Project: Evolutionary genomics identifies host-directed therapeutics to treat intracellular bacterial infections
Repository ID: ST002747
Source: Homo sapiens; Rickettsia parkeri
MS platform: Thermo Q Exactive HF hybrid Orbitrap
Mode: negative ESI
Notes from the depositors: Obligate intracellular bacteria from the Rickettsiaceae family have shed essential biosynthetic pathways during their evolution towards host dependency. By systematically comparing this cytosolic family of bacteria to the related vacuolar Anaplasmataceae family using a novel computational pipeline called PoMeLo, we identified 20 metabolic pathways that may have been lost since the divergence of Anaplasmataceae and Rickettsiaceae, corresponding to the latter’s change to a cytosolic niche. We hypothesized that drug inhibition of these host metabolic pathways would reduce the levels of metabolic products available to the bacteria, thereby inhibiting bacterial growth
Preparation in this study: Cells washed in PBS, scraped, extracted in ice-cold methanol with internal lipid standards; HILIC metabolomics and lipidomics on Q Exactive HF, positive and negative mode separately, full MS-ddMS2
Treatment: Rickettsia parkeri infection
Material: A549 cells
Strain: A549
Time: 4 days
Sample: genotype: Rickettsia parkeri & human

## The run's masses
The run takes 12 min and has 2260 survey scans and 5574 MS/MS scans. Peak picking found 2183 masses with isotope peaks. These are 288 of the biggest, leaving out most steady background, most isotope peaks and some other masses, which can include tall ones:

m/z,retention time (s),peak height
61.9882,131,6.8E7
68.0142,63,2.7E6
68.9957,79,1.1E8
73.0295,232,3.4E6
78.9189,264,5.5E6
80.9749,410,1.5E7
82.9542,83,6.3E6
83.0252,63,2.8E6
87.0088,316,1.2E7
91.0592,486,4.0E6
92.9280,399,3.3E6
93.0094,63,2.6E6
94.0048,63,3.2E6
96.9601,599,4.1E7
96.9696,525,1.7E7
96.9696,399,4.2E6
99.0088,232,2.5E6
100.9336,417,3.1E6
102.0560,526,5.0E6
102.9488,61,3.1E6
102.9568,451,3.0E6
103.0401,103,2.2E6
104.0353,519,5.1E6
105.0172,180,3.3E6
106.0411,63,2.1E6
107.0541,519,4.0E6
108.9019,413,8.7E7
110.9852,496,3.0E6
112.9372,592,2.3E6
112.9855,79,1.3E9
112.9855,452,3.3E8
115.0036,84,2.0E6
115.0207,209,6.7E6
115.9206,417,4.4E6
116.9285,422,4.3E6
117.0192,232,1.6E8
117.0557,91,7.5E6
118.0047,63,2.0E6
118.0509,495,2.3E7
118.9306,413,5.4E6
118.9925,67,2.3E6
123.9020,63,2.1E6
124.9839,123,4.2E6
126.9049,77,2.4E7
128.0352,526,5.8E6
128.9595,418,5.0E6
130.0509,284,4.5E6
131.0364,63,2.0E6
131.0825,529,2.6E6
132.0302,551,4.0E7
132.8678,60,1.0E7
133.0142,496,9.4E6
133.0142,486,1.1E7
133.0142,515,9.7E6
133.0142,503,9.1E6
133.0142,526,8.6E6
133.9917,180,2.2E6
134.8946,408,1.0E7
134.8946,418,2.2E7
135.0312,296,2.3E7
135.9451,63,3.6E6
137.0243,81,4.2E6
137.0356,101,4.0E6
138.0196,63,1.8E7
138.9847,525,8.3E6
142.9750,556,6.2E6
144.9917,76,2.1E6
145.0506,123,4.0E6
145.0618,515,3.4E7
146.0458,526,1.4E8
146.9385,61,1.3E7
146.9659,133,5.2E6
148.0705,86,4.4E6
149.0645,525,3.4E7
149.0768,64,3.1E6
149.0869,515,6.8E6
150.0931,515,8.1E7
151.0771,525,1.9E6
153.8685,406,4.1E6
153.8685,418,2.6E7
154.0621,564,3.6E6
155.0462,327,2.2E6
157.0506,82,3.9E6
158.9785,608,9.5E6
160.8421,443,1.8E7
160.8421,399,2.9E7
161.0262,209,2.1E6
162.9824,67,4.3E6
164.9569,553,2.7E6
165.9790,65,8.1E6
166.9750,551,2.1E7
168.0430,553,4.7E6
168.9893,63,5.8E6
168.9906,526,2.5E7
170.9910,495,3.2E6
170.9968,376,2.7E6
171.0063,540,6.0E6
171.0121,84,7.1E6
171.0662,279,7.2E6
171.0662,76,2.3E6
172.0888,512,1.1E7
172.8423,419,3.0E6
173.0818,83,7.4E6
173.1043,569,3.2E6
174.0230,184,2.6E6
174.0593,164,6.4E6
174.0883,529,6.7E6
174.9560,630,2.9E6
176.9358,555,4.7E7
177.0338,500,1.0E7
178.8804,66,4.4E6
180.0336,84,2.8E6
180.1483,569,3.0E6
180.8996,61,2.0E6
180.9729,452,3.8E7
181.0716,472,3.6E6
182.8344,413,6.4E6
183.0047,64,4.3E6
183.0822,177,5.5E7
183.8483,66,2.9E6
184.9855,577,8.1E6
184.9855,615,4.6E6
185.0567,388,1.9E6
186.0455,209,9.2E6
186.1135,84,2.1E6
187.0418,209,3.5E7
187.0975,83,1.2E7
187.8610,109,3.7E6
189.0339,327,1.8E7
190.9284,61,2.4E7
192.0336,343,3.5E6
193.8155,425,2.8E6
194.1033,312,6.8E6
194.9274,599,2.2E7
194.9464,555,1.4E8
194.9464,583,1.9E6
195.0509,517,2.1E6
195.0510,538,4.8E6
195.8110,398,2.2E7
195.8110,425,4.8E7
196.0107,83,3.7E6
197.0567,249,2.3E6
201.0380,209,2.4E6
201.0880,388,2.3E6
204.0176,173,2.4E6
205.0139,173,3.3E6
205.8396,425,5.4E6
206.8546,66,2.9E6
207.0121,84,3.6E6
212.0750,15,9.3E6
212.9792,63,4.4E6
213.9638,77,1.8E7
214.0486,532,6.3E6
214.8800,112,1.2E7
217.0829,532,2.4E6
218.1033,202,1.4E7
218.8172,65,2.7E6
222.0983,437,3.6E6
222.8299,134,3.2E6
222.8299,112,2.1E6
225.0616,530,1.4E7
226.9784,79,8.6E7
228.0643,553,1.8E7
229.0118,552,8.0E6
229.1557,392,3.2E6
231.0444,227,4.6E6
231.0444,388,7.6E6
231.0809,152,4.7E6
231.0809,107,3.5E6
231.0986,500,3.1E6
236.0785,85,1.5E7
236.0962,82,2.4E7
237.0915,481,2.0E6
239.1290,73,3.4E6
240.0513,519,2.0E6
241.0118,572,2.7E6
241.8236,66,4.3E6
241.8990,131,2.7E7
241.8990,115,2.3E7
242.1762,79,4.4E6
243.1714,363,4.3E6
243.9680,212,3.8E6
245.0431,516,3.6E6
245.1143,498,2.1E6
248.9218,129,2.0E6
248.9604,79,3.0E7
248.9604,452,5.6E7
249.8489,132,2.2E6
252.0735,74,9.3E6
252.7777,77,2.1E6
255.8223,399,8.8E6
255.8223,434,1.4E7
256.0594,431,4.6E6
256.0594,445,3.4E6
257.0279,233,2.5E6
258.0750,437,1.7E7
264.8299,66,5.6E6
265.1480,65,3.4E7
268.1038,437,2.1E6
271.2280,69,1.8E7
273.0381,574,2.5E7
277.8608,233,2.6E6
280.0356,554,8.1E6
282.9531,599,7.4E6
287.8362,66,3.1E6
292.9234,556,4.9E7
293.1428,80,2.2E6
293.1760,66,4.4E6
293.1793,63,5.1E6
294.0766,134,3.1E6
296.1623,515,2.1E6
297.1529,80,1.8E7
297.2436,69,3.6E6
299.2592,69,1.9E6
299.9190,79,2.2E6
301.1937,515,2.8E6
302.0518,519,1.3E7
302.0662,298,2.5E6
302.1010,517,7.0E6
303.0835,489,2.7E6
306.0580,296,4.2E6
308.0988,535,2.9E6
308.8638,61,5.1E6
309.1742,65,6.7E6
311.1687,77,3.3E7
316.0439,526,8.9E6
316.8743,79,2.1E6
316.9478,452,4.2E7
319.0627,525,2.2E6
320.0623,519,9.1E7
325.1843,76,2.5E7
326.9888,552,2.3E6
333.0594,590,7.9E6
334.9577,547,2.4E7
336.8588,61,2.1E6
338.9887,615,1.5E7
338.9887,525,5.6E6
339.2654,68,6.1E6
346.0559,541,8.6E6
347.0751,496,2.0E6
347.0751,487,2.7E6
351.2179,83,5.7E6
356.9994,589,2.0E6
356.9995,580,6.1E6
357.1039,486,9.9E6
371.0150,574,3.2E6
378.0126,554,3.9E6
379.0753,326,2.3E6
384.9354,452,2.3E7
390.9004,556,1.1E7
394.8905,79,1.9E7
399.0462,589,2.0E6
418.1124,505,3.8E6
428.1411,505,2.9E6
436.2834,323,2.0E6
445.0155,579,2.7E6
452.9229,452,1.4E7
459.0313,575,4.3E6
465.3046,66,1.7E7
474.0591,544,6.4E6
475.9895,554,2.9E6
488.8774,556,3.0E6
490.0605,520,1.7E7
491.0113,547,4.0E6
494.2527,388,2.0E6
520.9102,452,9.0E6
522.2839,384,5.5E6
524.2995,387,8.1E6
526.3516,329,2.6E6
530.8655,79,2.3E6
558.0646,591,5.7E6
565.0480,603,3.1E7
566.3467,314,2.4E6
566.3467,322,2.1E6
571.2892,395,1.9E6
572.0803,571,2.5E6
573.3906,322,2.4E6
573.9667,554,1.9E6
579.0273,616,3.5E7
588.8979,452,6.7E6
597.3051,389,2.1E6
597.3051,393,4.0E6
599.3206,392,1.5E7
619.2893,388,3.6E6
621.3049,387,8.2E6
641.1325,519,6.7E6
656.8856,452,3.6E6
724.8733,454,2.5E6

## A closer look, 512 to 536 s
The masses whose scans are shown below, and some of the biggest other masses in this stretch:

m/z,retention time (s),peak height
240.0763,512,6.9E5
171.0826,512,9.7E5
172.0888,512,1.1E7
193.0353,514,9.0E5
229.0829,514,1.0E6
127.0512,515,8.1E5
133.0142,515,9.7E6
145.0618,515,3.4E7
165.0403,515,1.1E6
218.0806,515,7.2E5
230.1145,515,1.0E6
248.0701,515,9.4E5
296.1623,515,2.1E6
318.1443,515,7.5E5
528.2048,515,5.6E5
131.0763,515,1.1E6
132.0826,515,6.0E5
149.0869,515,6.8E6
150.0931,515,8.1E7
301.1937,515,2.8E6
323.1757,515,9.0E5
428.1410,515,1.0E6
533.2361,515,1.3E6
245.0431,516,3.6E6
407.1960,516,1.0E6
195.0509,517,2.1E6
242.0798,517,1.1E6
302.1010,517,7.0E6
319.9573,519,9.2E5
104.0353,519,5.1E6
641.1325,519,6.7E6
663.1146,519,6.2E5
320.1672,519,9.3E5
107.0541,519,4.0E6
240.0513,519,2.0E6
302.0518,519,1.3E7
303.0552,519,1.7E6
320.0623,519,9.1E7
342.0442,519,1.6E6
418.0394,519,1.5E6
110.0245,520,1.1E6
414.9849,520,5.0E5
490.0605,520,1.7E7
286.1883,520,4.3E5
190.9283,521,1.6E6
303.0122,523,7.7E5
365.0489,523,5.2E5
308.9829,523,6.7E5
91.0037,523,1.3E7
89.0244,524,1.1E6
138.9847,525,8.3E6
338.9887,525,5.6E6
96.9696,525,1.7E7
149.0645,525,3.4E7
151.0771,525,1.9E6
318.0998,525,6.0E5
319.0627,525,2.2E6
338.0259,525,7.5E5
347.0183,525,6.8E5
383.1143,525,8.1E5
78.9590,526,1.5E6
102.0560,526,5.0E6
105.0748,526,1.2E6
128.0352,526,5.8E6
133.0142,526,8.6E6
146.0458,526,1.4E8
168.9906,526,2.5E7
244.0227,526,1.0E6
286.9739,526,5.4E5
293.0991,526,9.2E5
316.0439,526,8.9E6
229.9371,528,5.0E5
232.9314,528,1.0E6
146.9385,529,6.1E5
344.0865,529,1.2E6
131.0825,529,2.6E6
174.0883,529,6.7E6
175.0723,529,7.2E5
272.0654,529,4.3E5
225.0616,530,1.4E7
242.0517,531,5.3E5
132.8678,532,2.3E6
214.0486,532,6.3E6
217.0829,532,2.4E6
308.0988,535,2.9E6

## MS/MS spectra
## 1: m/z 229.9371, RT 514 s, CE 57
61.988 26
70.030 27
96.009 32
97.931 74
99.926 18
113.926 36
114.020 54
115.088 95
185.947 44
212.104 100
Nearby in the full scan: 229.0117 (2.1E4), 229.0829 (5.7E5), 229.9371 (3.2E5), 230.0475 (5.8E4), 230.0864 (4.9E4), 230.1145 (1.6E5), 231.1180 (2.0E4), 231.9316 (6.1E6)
Reads as inorganic or metal-containing ion. This scan alone may not settle the call. Estimated probability 0.78.

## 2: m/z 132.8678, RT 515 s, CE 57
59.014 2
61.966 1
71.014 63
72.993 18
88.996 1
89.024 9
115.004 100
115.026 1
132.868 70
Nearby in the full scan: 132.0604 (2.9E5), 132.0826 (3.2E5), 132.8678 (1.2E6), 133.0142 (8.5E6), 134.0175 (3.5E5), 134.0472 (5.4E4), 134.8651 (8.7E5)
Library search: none. No confident formula. The spectrum may be mixed.

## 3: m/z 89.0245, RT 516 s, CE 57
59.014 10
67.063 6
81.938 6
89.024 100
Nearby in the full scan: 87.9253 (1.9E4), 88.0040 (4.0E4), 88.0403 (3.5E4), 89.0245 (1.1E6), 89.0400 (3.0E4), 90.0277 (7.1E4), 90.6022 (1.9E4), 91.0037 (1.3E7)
C3H5O3-; most likely C3H6O3 as [M-H]-. No structure assigned.

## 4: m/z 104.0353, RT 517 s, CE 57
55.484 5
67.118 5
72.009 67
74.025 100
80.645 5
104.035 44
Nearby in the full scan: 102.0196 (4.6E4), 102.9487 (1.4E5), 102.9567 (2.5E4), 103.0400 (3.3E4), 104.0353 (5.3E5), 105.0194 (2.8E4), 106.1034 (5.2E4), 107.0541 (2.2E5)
[M-H]- of C3H7NO3, probably SERINE, NC(CO)C(=O)O. Estimated probability 0.89. Likely class: Carboxylic acids and derivatives.
Structure candidates for C3H7NO3 [M-H]-, most likely first: SERINE, NC(CO)C(=O)O (89%) | none of these (11%)
Peak assignments: 72.009 C2H2NO2- | 74.025 C2H4NO2- glycinate | 104.035 C3H6NO3- (precursor)

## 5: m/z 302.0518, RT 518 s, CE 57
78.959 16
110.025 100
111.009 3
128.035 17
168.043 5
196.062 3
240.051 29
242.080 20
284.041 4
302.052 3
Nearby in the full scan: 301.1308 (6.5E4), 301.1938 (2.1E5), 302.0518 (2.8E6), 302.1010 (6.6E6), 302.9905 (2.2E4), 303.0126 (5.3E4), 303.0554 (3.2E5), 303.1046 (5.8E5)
C11H12NO9-; most likely C11H13NO9 as [M-H]-. No structure assigned. Estimated probability 0.96. Likely class: Carboxylic acids and derivatives.
Structure candidates for C11H13NO9 [M-H]-, most likely first: O=C(O)CCC(C(=O)O)N1C(=O)CC(O)(CC(=O)O)C1=O (12%) | O=C(O)C=C(CC(=O)NC(CCC(=O)O)C(=O)O)C(=O)O (in silico) (11%) | none of these (77%)
Peak assignments: 110.025 C5H4NO2- | 128.035 C5H6NO3- | 240.051 C10H10NO6- | 302.052 C11H12NO9- (precursor)

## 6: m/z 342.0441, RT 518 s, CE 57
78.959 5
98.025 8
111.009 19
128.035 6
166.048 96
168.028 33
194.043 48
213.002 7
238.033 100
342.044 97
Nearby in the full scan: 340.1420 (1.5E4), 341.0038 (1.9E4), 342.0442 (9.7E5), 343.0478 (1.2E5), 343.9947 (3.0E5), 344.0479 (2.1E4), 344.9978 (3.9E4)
C11H13NNaO10-; most likely C11H15NO10 as [M+Na-2H]-. No structure assigned. Estimated probability 0.93. Likely class: Carboxylic acids and derivatives. Another ion of the same compound would help confirm this.
Peak assignments: 98.025 C4H4NO2- | 111.009 C5H3O3- | 128.035 C5H6NO3- | 166.048 C6H9NNaO3- | 168.028 C5H7NNaO4- | 194.043 C7H9NNaO4- | 213.002 C6H6NaO7- | 238.033 C8H9NNaO6- | 342.044 C11H13NNaO10- (precursor)

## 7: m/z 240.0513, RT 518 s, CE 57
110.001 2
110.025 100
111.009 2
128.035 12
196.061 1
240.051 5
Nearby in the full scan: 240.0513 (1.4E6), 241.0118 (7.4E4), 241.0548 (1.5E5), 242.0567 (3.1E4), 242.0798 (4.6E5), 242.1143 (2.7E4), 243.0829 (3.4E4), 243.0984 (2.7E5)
Precursor ion composition C10H10NO6-; no structure assigned.
Peak assignments: 110.025 C5H4NO2- | 128.035 C5H6NO3- | 240.051 C10H10NO6- (precursor)

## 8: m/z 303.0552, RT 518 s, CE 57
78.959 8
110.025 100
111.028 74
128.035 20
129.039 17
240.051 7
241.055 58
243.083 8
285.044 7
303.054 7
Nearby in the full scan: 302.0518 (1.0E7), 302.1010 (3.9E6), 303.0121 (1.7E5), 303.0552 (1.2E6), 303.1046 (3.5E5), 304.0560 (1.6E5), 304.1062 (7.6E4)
Ion formula C11H12NO9-; adduct and structure open. The selected precursor is its M+1 isotope peak.

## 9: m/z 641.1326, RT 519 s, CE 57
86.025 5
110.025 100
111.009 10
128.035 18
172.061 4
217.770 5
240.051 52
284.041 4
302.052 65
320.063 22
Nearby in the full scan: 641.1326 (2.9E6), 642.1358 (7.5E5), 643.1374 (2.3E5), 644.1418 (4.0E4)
Elutes with scan 6, and together they fit one molecule, C11H15NO10, as [M+Na-2H]- there and [2M-H]- here. The ion is then C22H29N2O20-.
Peak assignments: 86.025 C3H4NO2- | 110.025 C5H4NO2- | 111.009 C5H3O3- | 128.035 C5H6NO3- | 240.051 C10H10NO6- | 302.052 C11H12NO9- | 320.063 C11H14NO10-

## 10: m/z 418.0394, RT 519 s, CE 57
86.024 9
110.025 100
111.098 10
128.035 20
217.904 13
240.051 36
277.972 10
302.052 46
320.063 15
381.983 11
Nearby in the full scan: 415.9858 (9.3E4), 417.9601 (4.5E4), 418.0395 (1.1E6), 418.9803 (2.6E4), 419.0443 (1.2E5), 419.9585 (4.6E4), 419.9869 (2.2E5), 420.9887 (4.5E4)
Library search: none. No confident formula. Precursor loses H3PO4 to 320.063.

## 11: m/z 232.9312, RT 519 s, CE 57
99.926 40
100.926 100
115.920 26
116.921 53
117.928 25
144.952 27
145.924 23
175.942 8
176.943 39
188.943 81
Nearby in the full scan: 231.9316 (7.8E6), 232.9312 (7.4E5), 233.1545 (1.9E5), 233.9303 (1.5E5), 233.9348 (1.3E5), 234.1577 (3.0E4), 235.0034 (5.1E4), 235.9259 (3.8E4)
Reads as inorganic or metal-containing ion. Estimated probability 0.80.

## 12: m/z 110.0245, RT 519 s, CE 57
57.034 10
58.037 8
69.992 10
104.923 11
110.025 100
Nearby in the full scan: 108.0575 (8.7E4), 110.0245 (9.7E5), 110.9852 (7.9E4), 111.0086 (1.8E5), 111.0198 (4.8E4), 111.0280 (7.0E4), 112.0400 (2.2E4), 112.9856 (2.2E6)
Comes out with scan 7, whose fragments include this mass, so it may be a piece broken off in the ion source. Without that clue: Ion formula C5H4NO2-; adduct and structure open. May be an in-source fragment.

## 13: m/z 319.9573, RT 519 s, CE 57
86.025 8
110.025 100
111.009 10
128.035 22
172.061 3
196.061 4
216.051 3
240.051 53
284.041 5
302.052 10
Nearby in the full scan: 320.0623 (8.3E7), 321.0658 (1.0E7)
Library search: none. No confident formula. The spectrum may be mixed.

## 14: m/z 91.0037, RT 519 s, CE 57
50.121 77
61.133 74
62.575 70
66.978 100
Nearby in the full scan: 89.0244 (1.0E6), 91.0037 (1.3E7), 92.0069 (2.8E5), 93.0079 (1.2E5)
Ion formula probably C2H3O4-. This scan alone may not settle the call. Much of the strong signal is not assigned to this ion.

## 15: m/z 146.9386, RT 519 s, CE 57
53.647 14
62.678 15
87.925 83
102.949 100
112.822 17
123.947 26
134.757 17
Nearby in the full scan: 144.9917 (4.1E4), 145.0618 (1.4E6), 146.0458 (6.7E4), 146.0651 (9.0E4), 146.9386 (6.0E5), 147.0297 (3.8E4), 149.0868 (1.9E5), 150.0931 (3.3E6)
Reads as inorganic or metal-containing ion. Estimated probability 0.80.

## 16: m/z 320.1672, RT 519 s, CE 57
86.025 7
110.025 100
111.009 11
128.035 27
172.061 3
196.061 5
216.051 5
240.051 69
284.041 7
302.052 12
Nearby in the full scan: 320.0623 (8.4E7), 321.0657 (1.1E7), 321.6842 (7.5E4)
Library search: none. No confident formula. The spectrum may be mixed.

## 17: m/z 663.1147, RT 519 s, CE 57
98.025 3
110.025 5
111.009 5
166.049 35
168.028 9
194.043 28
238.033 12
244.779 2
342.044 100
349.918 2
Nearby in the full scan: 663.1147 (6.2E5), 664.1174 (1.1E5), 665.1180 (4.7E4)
Comes out with scan 6, and together they fit one molecule, C11H15NO10, as [M+Na-2H]- there and [2M+Na-2H]- here. So this ion is probably C22H28N2NaO20-.
Peak assignments: 110.025 C5H4NO2- | 111.009 C5H3O3- | 166.049 C6H9NNaO3- | 168.028 C5H7NNaO4- | 194.043 C7H9NNaO4- | 238.033 C8H9NNaO6- | 342.044 C11H13NNaO10-

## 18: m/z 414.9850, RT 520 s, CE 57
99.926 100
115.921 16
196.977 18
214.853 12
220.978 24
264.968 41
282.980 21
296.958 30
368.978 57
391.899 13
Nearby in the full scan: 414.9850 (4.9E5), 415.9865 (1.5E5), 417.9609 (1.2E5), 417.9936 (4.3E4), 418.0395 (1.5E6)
Reads as inorganic or metal-containing ion. Estimated probability 0.80.

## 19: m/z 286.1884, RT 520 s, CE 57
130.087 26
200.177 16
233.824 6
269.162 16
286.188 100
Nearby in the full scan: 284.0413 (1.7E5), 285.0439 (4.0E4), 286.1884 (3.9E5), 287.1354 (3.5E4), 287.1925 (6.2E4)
C12H24N5O3-; most likely C12H25N5O3 as [M-H]-. No structure assigned. Estimated probability 0.98.
Structure candidates for C12H25N5O3 [M-H]-, most likely first: Arginylleucine, CC(C)CC(NC(=O)C(N)CCCNC(=N)N)C(=O)O (28%) | CCC(C)C(NC(=O)C(N)CCCN=C(N)N)C(=O)O (14%) | none of these (58%)
Peak assignments: 130.087 C6H12NO2- | 200.177 C10H22N3O- | 269.162 C12H21N4O3- | 286.188 C12H24N5O3- (precursor)

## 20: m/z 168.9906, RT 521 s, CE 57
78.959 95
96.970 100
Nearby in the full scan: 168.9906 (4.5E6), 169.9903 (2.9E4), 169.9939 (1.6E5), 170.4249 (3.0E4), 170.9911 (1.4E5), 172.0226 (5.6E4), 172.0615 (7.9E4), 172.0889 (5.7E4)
[M-H]- of C3H7O6P; best candidate, uncertain: Glyceraldehyde 3-phosphate, O=CC(O)COP(=O)(O)O. Estimated probability 0.61.
Structure candidates for C3H7O6P [M-H]-, most likely first: Glyceraldehyde 3-phosphate, O=CC(O)COP(=O)(O)O (61%) | none of these (39%)
Peak assignments: 78.959 O3P- | 96.970 H2O4P-

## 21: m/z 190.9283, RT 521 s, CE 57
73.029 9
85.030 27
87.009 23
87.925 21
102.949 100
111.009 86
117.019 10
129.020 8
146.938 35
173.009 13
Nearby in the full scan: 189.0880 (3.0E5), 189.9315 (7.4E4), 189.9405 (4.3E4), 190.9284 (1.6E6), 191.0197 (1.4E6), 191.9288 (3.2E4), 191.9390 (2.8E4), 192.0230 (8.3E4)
Reads as inorganic or metal-containing ion. Estimated probability 0.80.

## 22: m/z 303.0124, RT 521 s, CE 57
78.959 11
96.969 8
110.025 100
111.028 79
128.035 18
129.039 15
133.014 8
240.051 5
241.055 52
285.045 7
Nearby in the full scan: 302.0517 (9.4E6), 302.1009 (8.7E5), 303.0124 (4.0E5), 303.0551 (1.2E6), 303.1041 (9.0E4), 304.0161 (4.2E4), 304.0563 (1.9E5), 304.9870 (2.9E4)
Ion formula probably C7H12O11P-. Much of the strong signal is not assigned to this ion. The spectrum may be mixed.

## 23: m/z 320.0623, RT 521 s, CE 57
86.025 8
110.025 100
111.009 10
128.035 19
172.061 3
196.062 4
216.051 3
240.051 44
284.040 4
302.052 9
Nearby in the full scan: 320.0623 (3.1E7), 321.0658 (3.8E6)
Appears at about the same time as scan 6, and the two masses fit one molecule, C11H15NO10, as [M+Na-2H]- there and [M-H]- here. That would make the ion C11H14NO10-.
Peak assignments: 86.025 C3H4NO2- | 110.025 C5H4NO2- | 111.009 C5H3O3- | 128.035 C5H6NO3- | 240.051 C10H10NO6- | 302.052 C11H12NO9-

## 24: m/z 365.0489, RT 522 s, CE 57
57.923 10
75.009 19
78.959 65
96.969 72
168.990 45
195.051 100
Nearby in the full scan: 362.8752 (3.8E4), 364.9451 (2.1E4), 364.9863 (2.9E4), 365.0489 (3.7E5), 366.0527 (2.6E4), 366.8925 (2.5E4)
Ion formula C9H18O13P-; adduct and structure open. Estimated probability 0.99. Likely class: Organooxygen compounds.
Peak assignments: 75.009 C2H3O3- | 78.959 O3P- | 96.969 H2O4P- | 168.990 C3H6O6P- | 195.051 C6H11O7-

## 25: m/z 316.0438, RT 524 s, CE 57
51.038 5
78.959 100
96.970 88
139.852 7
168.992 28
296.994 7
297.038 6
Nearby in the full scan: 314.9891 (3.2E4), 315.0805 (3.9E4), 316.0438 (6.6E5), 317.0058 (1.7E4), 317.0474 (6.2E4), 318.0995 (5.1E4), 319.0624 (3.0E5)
C8H15NO10P-; most likely C8H16NO10P as [M-H]-. No structure assigned. Estimated probability 0.98.
Peak assignments: 78.959 O3P- | 96.970 H2O4P-

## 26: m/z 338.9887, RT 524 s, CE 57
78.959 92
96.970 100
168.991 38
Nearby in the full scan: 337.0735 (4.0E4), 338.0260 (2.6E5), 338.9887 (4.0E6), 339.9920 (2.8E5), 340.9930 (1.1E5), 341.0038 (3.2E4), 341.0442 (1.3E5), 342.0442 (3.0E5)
Comes out with scan 20, and the two masses fit one molecule, C3H7O6P, as [M-H]- there and [2M-H]- here. That would make the ion C6H13O12P2-.
Peak assignments: 78.959 O3P- | 96.970 H2O4P- | 168.991 C3H6O6P-

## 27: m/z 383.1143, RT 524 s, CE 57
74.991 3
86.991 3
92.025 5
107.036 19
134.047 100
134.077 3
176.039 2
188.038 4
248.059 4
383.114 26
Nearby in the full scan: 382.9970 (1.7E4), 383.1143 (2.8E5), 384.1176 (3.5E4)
Putatively S-adenosylhomocysteine (C14H20N6O5S, [M-H]-): n1cn(C2OC(CSCCC(N)C(=O)O)C(O)C2O)c2ncnc(N)c12.
Peak assignments: 74.991 C2H3OS- | 86.991 C3H3OS- | 92.025 C4H2N3- | 107.036 C4H3N4- | 134.047 C5H4N5- deprotonated adenine | 383.114 C14H19N6O5S- (precursor)

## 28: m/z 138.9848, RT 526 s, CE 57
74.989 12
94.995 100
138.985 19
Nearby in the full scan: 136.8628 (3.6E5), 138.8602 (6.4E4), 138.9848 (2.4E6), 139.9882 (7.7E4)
C3HF2O4-; most likely C3H2F2O4 as [M-H]-. No structure assigned. Estimated probability 0.97.
Structure candidates for C3H2F2O4 [M-H]-, most likely first: 2,2-difluoropropanedioic acid, O=C(O)C(F)(F)C(=O)O (45%) | none of these (55%)
Peak assignments: 74.989 C2FO2- | 94.995 C2HF2O2- | 138.985 C3HF2O4- (precursor)

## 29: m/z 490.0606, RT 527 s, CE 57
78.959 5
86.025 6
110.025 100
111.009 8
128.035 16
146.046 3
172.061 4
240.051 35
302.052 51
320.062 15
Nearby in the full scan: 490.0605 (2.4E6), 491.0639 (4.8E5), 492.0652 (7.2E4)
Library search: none. Candidate ion formulas, none certain: C14H21NO16P-, score 0.86. Top candidate: [M-H]- of C14H22NO16P. Under C14H21NO16P-: fragment formulas: 320.062 C11H14NO10-, 302.052 C11H12NO9-, 240.051 C10H10NO6-, 128.035 C5H6NO3-, 111.009 C5H3O3-, 110.025 C5H4NO2-, 86.025 C3H4NO2-, 78.959 O3P-.

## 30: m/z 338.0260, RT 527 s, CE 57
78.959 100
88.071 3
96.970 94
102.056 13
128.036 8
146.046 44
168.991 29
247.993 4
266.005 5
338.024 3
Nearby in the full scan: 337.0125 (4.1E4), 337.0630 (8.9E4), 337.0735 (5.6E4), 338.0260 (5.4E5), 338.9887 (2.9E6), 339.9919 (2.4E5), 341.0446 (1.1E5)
Comes out with scan 25, and the two masses fit one molecule, C8H16NO10P, as [M-H]- there and [M+Na-2H]- here. So this ion is probably C8H14NNaO10P-.
Peak assignments: 78.959 O3P- | 96.970 H2O4P- | 102.056 C4H8NO2- | 128.036 C5H6NO3- | 146.046 C5H8NO4- | 266.005 C5H10NNaO8P- | 338.024 C8H14NNaO10P- (precursor)

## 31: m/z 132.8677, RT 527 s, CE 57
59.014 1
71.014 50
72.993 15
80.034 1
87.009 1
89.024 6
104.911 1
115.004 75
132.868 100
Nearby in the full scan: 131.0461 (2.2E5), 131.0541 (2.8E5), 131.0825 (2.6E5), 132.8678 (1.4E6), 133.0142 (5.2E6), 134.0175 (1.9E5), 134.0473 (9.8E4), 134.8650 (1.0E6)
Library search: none. No confident formula. The spectrum may be mixed.

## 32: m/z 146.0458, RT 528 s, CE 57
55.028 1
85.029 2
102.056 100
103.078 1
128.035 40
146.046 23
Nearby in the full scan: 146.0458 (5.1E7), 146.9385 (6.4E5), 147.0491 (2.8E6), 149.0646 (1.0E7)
Ion formula C5H8NO4-; adduct and structure open. Estimated probability 1.00. Likely class: Carboxylic acids and derivatives.
Peak assignments: 102.056 C4H8NO2- | 128.035 C5H6NO3- | 146.046 C5H8NO4- (precursor)

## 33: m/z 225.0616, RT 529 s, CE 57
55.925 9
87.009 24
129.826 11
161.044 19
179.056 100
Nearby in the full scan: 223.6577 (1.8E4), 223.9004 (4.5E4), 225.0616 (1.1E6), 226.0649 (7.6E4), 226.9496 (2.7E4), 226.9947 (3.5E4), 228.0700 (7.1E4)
Ion formula C7H13O8-; adduct and structure open. Estimated probability 1.00. Likely class: Organooxygen compounds.
Peak assignments: 87.009 C3H3O3- | 179.056 C6H11O6-

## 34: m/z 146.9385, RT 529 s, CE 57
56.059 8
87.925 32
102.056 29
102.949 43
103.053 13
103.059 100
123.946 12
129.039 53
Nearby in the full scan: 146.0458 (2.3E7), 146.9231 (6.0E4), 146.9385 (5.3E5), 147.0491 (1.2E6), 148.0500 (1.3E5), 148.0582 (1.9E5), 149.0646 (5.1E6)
Probably not a sample metabolite as such: iron adduct ion, FeC2H3O4-. Estimated probability 0.93. The spectrum may be mixed.

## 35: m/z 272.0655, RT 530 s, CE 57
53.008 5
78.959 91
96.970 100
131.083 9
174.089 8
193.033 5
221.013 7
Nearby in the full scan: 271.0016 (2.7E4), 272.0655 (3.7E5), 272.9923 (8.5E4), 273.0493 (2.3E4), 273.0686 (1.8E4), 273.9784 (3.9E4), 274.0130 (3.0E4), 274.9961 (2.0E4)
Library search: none. Candidate ion formulas, none certain: C6H15N3O7P-, score 0.19.

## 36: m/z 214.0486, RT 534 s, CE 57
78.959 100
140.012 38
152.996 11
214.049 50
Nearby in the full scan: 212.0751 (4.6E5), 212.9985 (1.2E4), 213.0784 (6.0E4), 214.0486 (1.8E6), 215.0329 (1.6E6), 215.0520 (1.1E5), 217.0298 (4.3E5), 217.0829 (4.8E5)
Ion formula C5H13NO6P-; adduct and structure open. Estimated probability 1.00. Likely class: Glycerophospholipids.
Peak assignments: 78.959 O3P- | 140.012 C2H7NO4P- | 152.996 C3H6O5P- | 214.049 C5H13NO6P- (precursor)

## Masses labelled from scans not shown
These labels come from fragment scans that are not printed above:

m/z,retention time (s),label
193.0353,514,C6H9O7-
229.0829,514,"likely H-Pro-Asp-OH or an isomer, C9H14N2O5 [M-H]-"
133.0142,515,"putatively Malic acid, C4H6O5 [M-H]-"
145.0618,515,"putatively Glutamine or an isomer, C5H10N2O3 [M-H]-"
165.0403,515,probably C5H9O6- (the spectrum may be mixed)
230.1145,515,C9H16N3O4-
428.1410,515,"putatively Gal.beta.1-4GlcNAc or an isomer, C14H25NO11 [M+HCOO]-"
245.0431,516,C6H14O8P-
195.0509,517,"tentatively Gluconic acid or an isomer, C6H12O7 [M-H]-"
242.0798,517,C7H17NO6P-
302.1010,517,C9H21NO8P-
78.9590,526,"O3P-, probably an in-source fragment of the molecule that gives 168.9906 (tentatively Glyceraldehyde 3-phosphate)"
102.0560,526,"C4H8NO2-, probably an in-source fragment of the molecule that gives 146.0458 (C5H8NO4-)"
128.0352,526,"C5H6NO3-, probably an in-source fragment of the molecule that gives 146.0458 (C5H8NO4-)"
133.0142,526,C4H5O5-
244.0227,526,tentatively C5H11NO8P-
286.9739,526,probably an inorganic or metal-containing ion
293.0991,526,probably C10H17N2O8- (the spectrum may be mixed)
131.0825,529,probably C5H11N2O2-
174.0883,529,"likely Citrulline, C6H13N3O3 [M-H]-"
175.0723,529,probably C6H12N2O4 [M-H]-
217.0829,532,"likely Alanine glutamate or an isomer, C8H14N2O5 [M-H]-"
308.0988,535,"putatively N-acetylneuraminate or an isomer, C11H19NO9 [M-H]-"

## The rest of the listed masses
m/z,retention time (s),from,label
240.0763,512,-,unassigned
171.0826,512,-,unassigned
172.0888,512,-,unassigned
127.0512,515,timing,probably [M-H-H2O]- of the molecule that gives 145.0618 (putatively Glutamine or an isomer)
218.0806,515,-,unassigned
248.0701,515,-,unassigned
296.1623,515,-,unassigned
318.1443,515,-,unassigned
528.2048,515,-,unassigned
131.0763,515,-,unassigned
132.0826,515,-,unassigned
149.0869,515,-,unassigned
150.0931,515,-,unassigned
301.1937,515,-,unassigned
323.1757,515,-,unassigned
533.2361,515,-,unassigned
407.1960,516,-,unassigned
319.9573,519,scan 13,unassigned
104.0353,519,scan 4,"likely SERINE, C3H7NO3 [M-H]-"
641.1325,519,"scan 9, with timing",probably [2M-H]- of the molecule that gives 342.0442 (C11H15NO10)
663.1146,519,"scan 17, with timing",probably [2M+Na-2H]- of the molecule that gives 342.0442 (C11H15NO10)
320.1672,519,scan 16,unassigned
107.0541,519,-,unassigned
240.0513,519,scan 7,C10H10NO6-
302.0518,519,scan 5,probably C11H13NO9 [M-H]-
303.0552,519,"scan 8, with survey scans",probably an isotope peak of 302.0518
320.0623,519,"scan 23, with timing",probably [M-H]- of the molecule that gives 342.0442 (C11H15NO10)
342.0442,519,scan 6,probably C11H15NO10 [M+Na-2H]-
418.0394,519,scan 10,unassigned
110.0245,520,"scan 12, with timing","C5H4NO2-, probably an in-source fragment of the molecule that gives 240.0513 (C10H10NO6-)"
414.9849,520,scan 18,probably an inorganic or metal-containing ion
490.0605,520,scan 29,unassigned
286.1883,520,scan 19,probably C12H25N5O3 [M-H]-
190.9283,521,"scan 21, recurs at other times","probably an inorganic or metal-containing ion (perhaps background, or a peak's tail)"
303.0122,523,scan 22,tentatively C7H12O11P- (the spectrum may be mixed)
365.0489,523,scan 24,C9H18O13P-
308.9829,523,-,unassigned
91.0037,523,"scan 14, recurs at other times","tentatively C2H3O4- (the spectrum may be mixed) (perhaps background, or a peak's tail)"
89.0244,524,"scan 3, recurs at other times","probably C3H6O3 [M-H]- (perhaps background, or a peak's tail)"
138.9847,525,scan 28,probably C3H2F2O4 [M-H]-
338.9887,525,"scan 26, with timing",probably [2M-H]- of the molecule that gives 168.9906 (tentatively Glyceraldehyde 3-phosphate)
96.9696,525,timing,probably an in-source fragment of the molecule that gives 168.9906 (tentatively Glyceraldehyde 3-phosphate)
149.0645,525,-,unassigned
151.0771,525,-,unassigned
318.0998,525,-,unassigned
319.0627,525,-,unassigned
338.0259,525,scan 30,probably C8H16NO10P [M+Na-2H]-
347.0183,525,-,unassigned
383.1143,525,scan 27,"putatively S-adenosylhomocysteine, C14H20N6O5S [M-H]-"
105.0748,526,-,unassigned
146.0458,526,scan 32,C5H8NO4-
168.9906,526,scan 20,"tentatively Glyceraldehyde 3-phosphate, C3H7O6P [M-H]-"
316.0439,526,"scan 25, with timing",probably [M-H]- of the molecule that gives 338.0259 (C8H16NO10P)
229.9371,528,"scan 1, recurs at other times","probably an inorganic or metal-containing ion (perhaps background, or a peak's tail)"
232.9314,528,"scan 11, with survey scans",probably an isotope peak of 231.9316
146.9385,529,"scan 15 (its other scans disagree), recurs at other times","probably an inorganic or metal-containing ion (perhaps background, or a peak's tail)"
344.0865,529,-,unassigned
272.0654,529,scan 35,unassigned
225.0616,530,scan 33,C7H13O8-
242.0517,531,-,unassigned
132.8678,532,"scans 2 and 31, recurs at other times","unassigned (perhaps background, or a peak's tail)"
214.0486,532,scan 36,C5H13NO6P-

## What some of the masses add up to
- At 515 s, 2 masses probably come from one molecule, putatively Glutamine or an isomer (C5H10N2O3): 145.0618 [M-H]- and 127.0512 [M-H-H2O]-.
- At 519 s, 4 masses probably come from one molecule, C11H15NO10: 342.0442 [M+Na-2H]-, 320.0623 [M-H]-, 641.1325 [2M-H]- and 663.1146 [2M+Na-2H]-.
- At 525 s, 2 masses probably come from one molecule, C8H16NO10P: 338.0259 [M+Na-2H]- and 316.0439 [M-H]-.
- At 526 s, 4 masses probably come from one molecule, tentatively Glyceraldehyde 3-phosphate (C3H7O6P): 168.9906 [M-H]-, 338.9887 [2M-H]-, 78.9590 fragment and 96.9696 fragment.